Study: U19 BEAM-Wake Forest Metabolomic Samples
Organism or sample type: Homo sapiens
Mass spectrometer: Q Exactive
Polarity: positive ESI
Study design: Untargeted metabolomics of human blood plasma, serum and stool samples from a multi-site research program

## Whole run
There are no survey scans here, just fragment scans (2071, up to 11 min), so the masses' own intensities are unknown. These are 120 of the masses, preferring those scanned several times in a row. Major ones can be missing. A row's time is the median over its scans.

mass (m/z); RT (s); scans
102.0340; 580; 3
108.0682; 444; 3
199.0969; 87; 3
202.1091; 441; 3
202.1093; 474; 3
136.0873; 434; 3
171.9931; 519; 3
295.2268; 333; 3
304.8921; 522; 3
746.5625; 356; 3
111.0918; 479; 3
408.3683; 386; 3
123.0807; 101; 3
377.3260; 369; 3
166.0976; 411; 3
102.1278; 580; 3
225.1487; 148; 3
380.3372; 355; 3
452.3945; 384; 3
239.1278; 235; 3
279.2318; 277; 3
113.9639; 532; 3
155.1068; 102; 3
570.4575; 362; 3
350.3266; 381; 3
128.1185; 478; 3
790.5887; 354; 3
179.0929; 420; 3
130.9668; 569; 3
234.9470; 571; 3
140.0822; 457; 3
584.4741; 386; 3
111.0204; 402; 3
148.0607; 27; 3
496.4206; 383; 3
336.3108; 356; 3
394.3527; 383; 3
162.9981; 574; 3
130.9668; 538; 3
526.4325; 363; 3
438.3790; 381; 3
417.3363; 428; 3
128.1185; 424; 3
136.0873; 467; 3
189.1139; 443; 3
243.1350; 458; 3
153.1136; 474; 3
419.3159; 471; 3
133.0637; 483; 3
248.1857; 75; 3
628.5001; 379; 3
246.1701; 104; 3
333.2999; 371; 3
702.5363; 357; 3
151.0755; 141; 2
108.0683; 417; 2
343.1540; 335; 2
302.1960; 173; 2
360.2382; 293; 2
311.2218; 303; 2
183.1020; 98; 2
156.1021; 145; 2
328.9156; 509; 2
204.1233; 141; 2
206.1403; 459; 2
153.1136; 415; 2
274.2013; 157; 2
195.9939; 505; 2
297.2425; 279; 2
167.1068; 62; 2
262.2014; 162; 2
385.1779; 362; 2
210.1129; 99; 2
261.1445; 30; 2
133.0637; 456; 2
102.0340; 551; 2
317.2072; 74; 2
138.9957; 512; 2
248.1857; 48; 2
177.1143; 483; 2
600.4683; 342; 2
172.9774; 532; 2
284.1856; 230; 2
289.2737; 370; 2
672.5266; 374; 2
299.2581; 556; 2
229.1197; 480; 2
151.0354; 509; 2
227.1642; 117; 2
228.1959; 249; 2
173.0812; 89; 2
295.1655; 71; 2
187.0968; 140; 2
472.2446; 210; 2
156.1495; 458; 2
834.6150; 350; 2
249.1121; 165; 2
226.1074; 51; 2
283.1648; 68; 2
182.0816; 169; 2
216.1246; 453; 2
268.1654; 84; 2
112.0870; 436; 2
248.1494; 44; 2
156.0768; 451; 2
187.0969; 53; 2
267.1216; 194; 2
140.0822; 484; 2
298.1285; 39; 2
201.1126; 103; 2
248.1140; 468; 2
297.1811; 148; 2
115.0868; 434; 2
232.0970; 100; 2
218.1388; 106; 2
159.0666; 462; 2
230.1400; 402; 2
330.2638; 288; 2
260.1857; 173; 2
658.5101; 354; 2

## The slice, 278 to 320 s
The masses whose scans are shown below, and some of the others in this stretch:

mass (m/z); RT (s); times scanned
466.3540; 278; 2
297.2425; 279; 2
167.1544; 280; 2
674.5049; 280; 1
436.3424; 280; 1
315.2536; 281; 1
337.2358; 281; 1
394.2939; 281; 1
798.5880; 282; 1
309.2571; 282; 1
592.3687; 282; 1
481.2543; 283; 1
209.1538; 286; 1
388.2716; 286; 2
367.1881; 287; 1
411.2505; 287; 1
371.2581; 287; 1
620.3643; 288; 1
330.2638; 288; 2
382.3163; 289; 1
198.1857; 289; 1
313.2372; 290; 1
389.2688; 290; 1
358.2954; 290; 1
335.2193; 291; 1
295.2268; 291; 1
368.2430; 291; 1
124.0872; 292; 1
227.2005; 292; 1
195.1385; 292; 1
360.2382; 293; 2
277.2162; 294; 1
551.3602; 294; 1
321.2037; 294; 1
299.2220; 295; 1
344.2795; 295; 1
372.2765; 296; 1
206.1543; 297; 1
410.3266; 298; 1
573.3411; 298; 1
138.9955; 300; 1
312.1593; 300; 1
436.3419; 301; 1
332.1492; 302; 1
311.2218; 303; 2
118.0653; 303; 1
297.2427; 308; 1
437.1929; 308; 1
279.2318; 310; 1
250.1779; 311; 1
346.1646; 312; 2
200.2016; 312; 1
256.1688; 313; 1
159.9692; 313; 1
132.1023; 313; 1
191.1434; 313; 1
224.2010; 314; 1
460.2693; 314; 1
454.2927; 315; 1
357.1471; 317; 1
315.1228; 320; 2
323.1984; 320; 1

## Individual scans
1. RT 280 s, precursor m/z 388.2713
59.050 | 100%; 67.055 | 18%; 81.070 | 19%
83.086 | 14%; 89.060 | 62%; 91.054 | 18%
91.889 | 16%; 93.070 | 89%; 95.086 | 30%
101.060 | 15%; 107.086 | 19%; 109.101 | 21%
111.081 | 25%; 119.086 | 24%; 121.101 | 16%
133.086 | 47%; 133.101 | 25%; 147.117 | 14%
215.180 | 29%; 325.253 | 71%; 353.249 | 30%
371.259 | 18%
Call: Fragments with one fitting formula: 147.117 C11H15+, 133.101 C10H13+, 133.086 C6H13O3+, 121.101 C9H13+, 119.086 C9H11+, 111.081 C7H11O+, 109.101 C8H13+, 107.086 C8H11+, 101.060 C5H9O2+, 95.086 C7H11+, 93.070 C7H9+, 91.054 C7H7+, 89.060 C4H9O2+, 83.086 C6H11+, 81.070 C6H9+, 67.055 C5H7+, 59.050 C3H7O+. Possible markers: 133.086 (polyethylene glycol unit), 91.054 (benzyl or tropylium), 89.060 (polyethylene glycol unit).

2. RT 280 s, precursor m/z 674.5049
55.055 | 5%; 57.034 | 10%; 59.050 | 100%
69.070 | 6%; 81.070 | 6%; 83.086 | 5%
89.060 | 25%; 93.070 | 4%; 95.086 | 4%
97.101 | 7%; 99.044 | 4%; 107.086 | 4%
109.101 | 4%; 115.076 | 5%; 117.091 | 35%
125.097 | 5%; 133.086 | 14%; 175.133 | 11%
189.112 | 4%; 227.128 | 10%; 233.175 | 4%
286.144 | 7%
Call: [M+NH4]+ of C33H68O12, probably PPG (11), CC(O)COC(C)COC(C)COC(C)COC(C)COC(C)COC(C)COC(C)COC(C)COC(C)COC(C)CO. (p = 0.86). Class: Organooxygen compounds.
Annotated peaks:
  55.055: C4H7+
  57.034: C3H5O+
  59.050: C3H7O+
  69.070: C5H9+
  81.070: C6H9+
  83.086: C6H11+
  89.060: C4H9O2+
  93.070: C7H9+
  97.101: C7H13+
  107.086: C8H11+
  109.101: C8H13+
  115.076: C6H11O2+
  117.091: C6H13O2+
  125.097: C8H13O+
  133.086: C6H13O3+
  175.133: C9H19O3+
  189.112: C9H17O4+
  227.128: C12H19O4+
  233.175: C12H25O4+
  286.144: C17H20NO3+
Chance of each structure for C33H68O12 [M+NH4]+:
  PPG (11), CC(O)COC(C)COC(C)COC(C)COC(C)COC(C)COC(C)COC(C)COC(C)COC(C)COC(C)CO: 0.86
  other: 0.14

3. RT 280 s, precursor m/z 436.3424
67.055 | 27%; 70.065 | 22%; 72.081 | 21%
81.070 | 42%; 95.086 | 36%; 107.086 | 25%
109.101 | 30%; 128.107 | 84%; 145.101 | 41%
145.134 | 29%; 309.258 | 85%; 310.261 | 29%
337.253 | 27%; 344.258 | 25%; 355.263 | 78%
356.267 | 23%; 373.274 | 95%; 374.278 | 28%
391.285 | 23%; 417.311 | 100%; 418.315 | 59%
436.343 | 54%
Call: Best ion formula, uncertain: C26H46NO4+. (p = 0.59).
Annotated peaks:
  67.055: C5H7+
  81.070: C6H9+
  95.086: C7H11+
  107.086: C8H11+
  109.101: C8H13+
  145.101: C11H13+
  309.258: C23H33+
  337.253: C24H33O+
  355.263: C24H35O2+
  373.274: C24H37O3+
  391.285: C24H39O4+ (loss of C2H7N)
  436.343: C26H46NO4+ precursor

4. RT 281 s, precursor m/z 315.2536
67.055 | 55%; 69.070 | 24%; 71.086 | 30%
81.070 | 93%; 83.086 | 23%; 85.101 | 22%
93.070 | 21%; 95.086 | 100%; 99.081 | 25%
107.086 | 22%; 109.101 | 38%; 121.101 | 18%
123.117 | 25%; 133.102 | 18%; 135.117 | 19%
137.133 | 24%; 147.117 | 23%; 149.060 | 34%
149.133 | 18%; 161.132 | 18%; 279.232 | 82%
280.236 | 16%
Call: Ion C18H35O4+, likely [M+H]+ of C18H34O4; structure open. (p = 0.92). Class: Fatty Acyls.
Annotated peaks:
  67.055: C5H7+
  69.070: C5H9+
  71.086: C5H11+
  81.070: C6H9+
  83.086: C6H11+
  85.101: C6H13+
  93.070: C7H9+
  95.086: C7H11+
  99.081: C6H11O+
  107.086: C8H11+
  109.101: C8H13+
  121.101: C9H13+
  123.117: C9H15+
  133.102: C10H13+
  135.117: C10H15+
  137.133: C10H17+
  147.117: C11H15+
  149.133: C11H17+
  161.132: C12H17+
  279.232: C18H31O2+ (loss of 2 H2O)

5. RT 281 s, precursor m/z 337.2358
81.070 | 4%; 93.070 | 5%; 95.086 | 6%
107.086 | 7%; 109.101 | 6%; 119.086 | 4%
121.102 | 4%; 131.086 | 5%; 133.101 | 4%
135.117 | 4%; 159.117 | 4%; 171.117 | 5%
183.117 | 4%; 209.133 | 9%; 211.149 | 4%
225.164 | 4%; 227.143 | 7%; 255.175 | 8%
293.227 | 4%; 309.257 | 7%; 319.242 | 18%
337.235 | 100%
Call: Comes out with scan 4, and together they fit one molecule, C18H34O4, as [M+H]+ there and [M+Na]+ here. That would make the ion C18H34NaO4+.
Annotated peaks:
  81.070: C6H9+
  93.070: C7H9+
  95.086: C7H11+
  107.086: C8H11+
  109.101: C8H13+
  119.086: C9H11+
  121.102: C9H13+
  131.086: C10H11+
  133.101: C10H13+
  135.117: C10H15+
  159.117: C12H15+
  171.117: C13H15+
  337.235: C18H34NaO4+ precursor

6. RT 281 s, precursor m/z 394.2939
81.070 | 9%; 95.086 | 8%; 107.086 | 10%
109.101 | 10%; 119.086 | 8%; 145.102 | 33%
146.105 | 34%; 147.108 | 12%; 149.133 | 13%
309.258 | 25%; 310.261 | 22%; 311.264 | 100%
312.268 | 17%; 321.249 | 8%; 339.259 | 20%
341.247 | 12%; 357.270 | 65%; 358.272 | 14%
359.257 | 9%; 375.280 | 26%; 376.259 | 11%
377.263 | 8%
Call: Best ion formula, uncertain: C23H40NO4+. This scan alone may not settle the call. Much of the strong signal is not assigned to this ion.

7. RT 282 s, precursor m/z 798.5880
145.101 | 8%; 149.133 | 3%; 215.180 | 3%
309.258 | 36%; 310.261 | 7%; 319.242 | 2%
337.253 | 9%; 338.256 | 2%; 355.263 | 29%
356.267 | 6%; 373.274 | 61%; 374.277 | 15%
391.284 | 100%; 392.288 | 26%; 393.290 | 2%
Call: Likely 12-Ketolithocholic acid, CC(CCC(=O)O)C1CCC2C3CCC4CC(O)CCC4(C)C3CC(=O)C12C or a close isomer (C24H38O4, [2M+NH4]+). (p = 0.76). Class: Steroids and steroid derivatives. This ion alone may not settle the call.
Annotated peaks:
  145.101: C11H13+
  309.258: C23H33+
  337.253: C24H33O+
  355.263: C24H35O2+
  373.274: C24H37O3+
  391.284: C24H39O4+

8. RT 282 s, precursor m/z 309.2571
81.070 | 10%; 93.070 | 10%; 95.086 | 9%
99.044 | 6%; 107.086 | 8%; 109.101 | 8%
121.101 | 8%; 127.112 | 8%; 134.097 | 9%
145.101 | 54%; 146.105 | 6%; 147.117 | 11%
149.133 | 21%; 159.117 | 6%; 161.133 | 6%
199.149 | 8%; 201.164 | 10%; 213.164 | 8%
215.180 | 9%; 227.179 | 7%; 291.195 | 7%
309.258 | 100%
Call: Best ion formula, uncertain: C23H33+. (p = 0.58).
Annotated peaks:
  81.070: C6H9+
  93.070: C7H9+
  95.086: C7H11+
  107.086: C8H11+
  109.101: C8H13+
  121.101: C9H13+
  145.101: C11H13+
  147.117: C11H15+
  149.133: C11H17+
  159.117: C12H15+
  161.133: C12H17+
  199.149: C15H19+
  201.164: C15H21+
  213.164: C16H21+ (loss of C7H12)
  215.180: C16H23+ (loss of C7H10)
  227.179: C17H23+ (loss of C6H10)
  309.258: C23H33+ precursor

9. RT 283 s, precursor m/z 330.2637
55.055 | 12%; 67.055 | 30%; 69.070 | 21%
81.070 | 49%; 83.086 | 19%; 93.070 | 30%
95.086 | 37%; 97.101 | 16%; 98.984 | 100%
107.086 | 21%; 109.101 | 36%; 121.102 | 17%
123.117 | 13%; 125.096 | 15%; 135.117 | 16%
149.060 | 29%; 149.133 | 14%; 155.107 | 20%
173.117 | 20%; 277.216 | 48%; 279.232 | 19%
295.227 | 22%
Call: Ion C18H36NO4+, likely [M+NH4]+ of C18H32O4; structure open. (p = 0.95).
Annotated peaks:
  55.055: C4H7+
  67.055: C5H7+
  69.070: C5H9+
  81.070: C6H9+
  83.086: C6H11+
  93.070: C7H9+
  95.086: C7H11+
  97.101: C7H13+
  107.086: C8H11+
  109.101: C8H13+
  121.102: C9H13+
  123.117: C9H15+
  125.096: C8H13O+
  135.117: C10H15+
  149.060: C9H9O2+
  149.133: C11H17+
  155.107: C9H15O2+
  173.117: C9H17O3+
  277.216: C18H29O2+ (loss of 2 H2O + NH3)
  295.227: C18H31O3+ (loss of H2O + NH3)

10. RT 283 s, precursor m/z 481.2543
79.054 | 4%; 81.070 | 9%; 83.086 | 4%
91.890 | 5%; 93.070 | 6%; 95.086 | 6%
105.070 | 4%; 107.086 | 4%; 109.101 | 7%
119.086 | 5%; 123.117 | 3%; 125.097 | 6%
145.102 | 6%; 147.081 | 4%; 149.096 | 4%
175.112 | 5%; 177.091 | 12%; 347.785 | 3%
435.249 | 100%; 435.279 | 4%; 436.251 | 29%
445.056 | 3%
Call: Precursor loses CH2O2 to 435.249. Candidate ion formulas, none certain: C24H37N2O8+ 0.87. The first would be C24H36N2O8 as [M+H]+. Under C24H37N2O8+: assigned product ions: 435.249 C23H35N2O6+, 177.091 C11H13O2+, 175.112 C12H15O+, 145.102 C11H13+, 125.097 C8H13O+, 119.086 C9H11+, 109.101 C8H13+, 107.086 C8H11+, 95.086 C7H11+, 93.070 C7H9+, 81.070 C6H9+, 79.054 C6H7+.

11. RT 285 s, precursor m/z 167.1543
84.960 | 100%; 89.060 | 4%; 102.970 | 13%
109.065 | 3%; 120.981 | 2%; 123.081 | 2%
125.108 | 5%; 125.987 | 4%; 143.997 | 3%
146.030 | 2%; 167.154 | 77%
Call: Best ion formula, uncertain: C10H19N2+. This spectrum alone may not be enough to confirm it. Much of the strong signal is not assigned to this ion.

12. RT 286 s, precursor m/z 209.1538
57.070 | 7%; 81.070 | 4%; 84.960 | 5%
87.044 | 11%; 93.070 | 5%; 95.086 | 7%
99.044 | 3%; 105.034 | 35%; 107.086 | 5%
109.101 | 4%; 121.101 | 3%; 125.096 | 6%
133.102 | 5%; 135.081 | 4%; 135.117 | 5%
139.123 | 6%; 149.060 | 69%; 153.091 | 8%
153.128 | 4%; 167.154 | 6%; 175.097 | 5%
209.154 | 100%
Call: Best ion formula, uncertain: C13H21O2+.

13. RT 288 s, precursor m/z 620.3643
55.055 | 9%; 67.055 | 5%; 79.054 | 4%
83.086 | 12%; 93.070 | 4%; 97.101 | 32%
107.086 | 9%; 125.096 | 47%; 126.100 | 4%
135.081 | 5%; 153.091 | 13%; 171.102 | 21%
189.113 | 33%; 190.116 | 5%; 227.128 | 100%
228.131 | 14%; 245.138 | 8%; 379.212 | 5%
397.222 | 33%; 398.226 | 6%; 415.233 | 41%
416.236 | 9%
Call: Best ion formula, uncertain: C30H54NO12+.
Annotated peaks:
  55.055: C4H7+
  67.055: C5H7+
  79.054: C6H7+
  83.086: C6H11+
  97.101: C7H13+
  107.086: C8H11+
  125.096: C8H13O+
  135.081: C9H11O+
  153.091: C9H13O2+
  171.102: C9H15O3+
  189.113: C9H17O4+
  227.128: C12H19O4+
  245.138: C12H21O5+
  397.222: C21H33O7+
  415.233: C21H35O8+

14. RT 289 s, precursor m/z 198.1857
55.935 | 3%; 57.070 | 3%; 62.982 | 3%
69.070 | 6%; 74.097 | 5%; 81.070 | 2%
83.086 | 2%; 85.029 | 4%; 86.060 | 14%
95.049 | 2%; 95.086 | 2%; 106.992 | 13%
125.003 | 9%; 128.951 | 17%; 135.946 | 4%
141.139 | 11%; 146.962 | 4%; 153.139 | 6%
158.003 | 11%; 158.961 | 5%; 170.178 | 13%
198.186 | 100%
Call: Best ion formula, uncertain: C12H24NO+. This spectrum alone may not be enough to confirm it.

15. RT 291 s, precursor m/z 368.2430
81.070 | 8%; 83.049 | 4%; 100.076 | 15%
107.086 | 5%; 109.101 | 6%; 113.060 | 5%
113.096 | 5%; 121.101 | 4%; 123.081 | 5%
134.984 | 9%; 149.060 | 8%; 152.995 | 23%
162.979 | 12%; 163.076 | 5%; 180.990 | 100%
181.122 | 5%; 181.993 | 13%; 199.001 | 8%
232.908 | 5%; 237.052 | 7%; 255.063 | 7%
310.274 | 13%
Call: Best ion formula, uncertain: C20H34NO5+. Much of the strong signal is not assigned to this ion.

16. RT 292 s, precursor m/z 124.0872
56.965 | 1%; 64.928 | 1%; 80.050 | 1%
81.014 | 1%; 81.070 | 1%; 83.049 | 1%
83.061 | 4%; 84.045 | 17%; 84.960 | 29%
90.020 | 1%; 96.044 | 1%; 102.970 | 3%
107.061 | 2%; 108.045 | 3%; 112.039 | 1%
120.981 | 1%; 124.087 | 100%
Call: Best ion formula, uncertain: C6H10N3+. This spectrum alone may not be enough to confirm it.

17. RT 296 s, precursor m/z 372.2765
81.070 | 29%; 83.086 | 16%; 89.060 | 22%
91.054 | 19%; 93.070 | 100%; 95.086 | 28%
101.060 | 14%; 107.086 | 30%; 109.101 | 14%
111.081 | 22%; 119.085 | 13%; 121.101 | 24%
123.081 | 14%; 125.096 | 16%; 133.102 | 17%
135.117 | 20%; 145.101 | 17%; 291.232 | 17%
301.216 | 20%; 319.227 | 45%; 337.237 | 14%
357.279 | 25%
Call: Fragments with one fitting formula: 145.101 C11H13+, 135.117 C10H15+, 133.102 C10H13+, 125.096 C8H13O+, 123.081 C8H11O+, 121.101 C9H13+, 119.085 C9H11+, 111.081 C7H11O+, 109.101 C8H13+, 107.086 C8H11+, 101.060 C5H9O2+, 95.086 C7H11+, 93.070 C7H9+, 91.054 C7H7+, 89.060 C4H9O2+, 83.086 C6H11+, 81.070 C6H9+. Possible markers: 91.054 (benzyl or tropylium), 89.060 (polyethylene glycol unit).

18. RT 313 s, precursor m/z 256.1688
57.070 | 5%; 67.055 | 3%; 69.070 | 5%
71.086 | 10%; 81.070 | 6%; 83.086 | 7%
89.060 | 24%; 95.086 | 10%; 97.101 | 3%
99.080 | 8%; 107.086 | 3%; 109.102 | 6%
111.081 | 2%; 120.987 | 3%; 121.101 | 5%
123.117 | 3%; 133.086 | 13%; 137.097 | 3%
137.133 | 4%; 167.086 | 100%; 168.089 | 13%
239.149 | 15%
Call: Best ion formula, uncertain: C17H22NO+. This scan alone may not settle the call. (p = 0.84).
Annotated peaks:
  57.070: C4H9+
  69.070: C5H9+
  71.086: C5H11+
  81.070: C6H9+
  83.086: C6H11+
  95.086: C7H11+
  99.080: C6H11O+
  109.102: C8H13+
  121.101: C9H13+
  167.086: C13H11+ (loss of C4H11NO)

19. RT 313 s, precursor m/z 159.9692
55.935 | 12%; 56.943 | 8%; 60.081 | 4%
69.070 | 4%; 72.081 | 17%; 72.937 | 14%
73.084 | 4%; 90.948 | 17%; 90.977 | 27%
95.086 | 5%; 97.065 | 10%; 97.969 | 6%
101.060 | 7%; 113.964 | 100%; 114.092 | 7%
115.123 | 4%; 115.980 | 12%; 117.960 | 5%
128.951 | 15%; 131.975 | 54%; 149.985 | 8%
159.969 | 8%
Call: Likely inorganic or metal-containing ion. (p = 0.80)

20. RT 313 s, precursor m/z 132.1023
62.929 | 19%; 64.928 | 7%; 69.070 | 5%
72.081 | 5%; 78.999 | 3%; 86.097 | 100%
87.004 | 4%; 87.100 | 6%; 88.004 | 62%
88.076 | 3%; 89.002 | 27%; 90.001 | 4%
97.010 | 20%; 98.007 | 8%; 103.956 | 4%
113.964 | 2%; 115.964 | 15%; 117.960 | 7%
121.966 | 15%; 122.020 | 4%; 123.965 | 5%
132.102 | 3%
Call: Ion C6H14NO2+, likely [M+H]+ of C6H13NO2; structure open. Much of the strong signal is not assigned to this ion.

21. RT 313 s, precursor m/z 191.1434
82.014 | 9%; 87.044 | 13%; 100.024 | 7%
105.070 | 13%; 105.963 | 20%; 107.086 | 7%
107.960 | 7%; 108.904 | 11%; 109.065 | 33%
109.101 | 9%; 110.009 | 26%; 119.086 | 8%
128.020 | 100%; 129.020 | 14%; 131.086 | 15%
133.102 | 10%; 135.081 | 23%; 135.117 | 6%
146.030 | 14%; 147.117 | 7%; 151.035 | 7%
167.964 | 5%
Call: Best ion formula, uncertain: C13H19O+. Much of the strong signal is not assigned to this ion.

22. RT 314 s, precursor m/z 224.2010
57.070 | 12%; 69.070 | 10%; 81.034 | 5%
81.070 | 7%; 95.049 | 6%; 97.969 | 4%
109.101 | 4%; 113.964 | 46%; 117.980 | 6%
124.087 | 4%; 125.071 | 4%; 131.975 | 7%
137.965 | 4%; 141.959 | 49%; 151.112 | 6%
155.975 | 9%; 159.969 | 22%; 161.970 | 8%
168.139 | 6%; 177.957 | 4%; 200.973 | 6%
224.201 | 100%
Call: Ion formula C14H26NO+; adduct and structure open. Much of the strong signal is not assigned to this ion.

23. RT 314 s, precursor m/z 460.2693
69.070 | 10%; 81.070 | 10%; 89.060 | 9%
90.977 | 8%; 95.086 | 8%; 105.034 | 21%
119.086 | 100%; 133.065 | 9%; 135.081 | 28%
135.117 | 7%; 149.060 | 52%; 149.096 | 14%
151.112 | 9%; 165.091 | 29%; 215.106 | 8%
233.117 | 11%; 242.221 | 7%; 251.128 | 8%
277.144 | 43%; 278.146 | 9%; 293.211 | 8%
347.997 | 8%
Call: Ion C26H38NO6+, likely [M+NH4]+ of C26H34O6; structure open. (p = 0.87).
Annotated peaks:
  69.070: C5H9+
  81.070: C6H9+
  95.086: C7H11+
  105.034: C7H5O+
  119.086: C9H11+
  133.065: C9H9O+
  135.081: C9H11O+
  135.117: C10H15+
  149.060: C9H9O2+
  149.096: C10H13O+
  151.112: C10H15O+
  165.091: C10H13O2+
  215.106: C14H15O2+
  233.117: C14H17O3+
  251.128: C14H19O4+
  277.144: C16H21O4+
  293.211: C18H29O3+

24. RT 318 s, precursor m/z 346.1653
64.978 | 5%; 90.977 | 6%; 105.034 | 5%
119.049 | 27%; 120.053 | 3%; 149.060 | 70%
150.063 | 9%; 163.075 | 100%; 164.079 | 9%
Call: Tentatively 2-(2-benzoyloxyethoxy)ethyl 4-methylbenzoate, Cc1ccc(C(=O)OCCOCCOC(=O)c2ccccc2)cc1 or a related isomer (C19H20O5, [M+NH4]+). (p = 0.51). Class: Benzene and substituted derivatives.
Annotated peaks:
  105.034: C7H5O+
  119.049: C8H7O+
  149.060: C9H9O2+
  163.075: C10H11O2+
Chance of each structure for C19H20O5 [M+NH4]+:
  2-(2-benzoyloxyethoxy)ethyl 4-methylbenzoate, Cc1ccc(C(=O)OCCOCCOC(=O)c2ccccc2)cc1: 0.39
  Cc1cccc(C(=O)OCCOCCOC(=O)c2ccccc2)c1 (in silico): 0.04
  other: 0.57

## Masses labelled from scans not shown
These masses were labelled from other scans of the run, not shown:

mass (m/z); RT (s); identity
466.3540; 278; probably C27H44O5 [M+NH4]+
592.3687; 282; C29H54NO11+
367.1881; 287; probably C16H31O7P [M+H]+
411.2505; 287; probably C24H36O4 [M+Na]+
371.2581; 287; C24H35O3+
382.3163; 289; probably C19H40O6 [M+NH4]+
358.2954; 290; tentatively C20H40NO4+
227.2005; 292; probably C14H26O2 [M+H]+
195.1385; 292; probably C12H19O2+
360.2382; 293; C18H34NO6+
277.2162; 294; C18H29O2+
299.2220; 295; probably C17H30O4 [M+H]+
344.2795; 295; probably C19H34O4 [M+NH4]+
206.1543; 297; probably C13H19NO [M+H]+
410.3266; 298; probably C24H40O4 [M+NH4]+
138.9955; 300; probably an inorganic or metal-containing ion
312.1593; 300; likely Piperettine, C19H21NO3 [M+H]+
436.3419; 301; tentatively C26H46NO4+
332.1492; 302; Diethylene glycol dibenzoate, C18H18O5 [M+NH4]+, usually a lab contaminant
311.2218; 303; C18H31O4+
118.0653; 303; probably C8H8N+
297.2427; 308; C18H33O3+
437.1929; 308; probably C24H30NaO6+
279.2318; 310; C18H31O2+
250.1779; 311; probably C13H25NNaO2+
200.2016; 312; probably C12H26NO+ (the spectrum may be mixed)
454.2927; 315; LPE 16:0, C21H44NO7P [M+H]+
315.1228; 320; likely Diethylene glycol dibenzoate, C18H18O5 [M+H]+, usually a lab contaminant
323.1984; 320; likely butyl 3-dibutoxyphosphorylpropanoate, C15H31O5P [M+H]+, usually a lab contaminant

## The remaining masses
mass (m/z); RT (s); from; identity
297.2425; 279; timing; probably [M+H-H2O]+ of the molecule that gives 315.2536 (C18H34O4)
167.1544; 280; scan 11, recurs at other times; tentatively C10H19N2+ (the spectrum may be mixed) (perhaps background, or a peak's tail)
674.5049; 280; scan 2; likely PPG (11), C33H68O12 [M+NH4]+, usually a lab contaminant
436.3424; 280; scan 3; tentatively C26H46NO4+
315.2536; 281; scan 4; probably C18H34O4 [M+H]+
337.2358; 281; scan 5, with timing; probably [M+Na]+ of the molecule that gives 315.2536 (C18H34O4)
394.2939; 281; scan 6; tentatively C23H40NO4+ (the spectrum may be mixed)
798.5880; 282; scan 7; likely 12-Ketolithocholic acid or an isomer, C24H38O4 [2M+NH4]+
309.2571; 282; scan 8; tentatively C23H33+
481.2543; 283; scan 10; not assigned
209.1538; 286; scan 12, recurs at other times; tentatively C13H21O2+ (perhaps background, or a peak's tail)
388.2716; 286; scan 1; not assigned
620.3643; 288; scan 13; tentatively C30H54NO12+
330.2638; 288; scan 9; probably C18H32O4 [M+NH4]+
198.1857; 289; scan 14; tentatively C12H24NO+
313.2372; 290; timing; probably [M+H]+ of the molecule that gives 330.2638 (C18H32O4)
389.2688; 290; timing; probably [M+H]+ of the molecule that gives 411.2505 (C24H36O4)
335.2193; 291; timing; probably [M+Na]+ of the molecule that gives 330.2638 (C18H32O4)
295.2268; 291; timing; probably [M+H-H2O]+ of the molecule that gives 330.2638 (C18H32O4)
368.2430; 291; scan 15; tentatively C20H34NO5+ (the spectrum may be mixed)
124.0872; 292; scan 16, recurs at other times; tentatively C6H10N3+ (perhaps background, or a peak's tail)
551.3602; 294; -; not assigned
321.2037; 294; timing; probably [M+Na]+ of the molecule that gives 299.2220 (C17H30O4)
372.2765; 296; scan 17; not assigned
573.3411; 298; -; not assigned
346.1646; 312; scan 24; tentatively 2-(2-benzoyloxyethoxy)ethyl 4-methylbenzoate or an isomer, C19H20O5 [M+NH4]+, usually a lab contaminant
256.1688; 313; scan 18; tentatively C17H22NO+
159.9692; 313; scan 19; probably an inorganic or metal-containing ion
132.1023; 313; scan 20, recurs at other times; probably C6H13NO2 [M+H]+ (the spectrum may be mixed) (perhaps background, or a peak's tail)
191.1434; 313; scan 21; tentatively C13H19O+ (the spectrum may be mixed)
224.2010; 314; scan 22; probably C14H26NO+ (the spectrum may be mixed)
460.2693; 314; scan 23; probably C26H34O6 [M+NH4]+
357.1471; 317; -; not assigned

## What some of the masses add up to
- At 281 s, 3 masses probably come from one molecule, C18H34O4: 315.2536 [M+H]+, 337.2358 [M+Na]+ and 297.2425 [M+H-H2O]+.
- At 287 s, 2 masses probably come from one molecule, C24H36O4: 411.2505 [M+Na]+ and 389.2688 [M+H]+.
- At 288 s, 4 masses probably come from one molecule, C18H32O4: 330.2638 [M+NH4]+, 313.2372 [M+H]+, 335.2193 [M+Na]+ and 295.2268 [M+H-H2O]+.
- At 295 s, 2 masses probably come from one molecule, C17H30O4: 299.2220 [M+H]+ and 321.2037 [M+Na]+.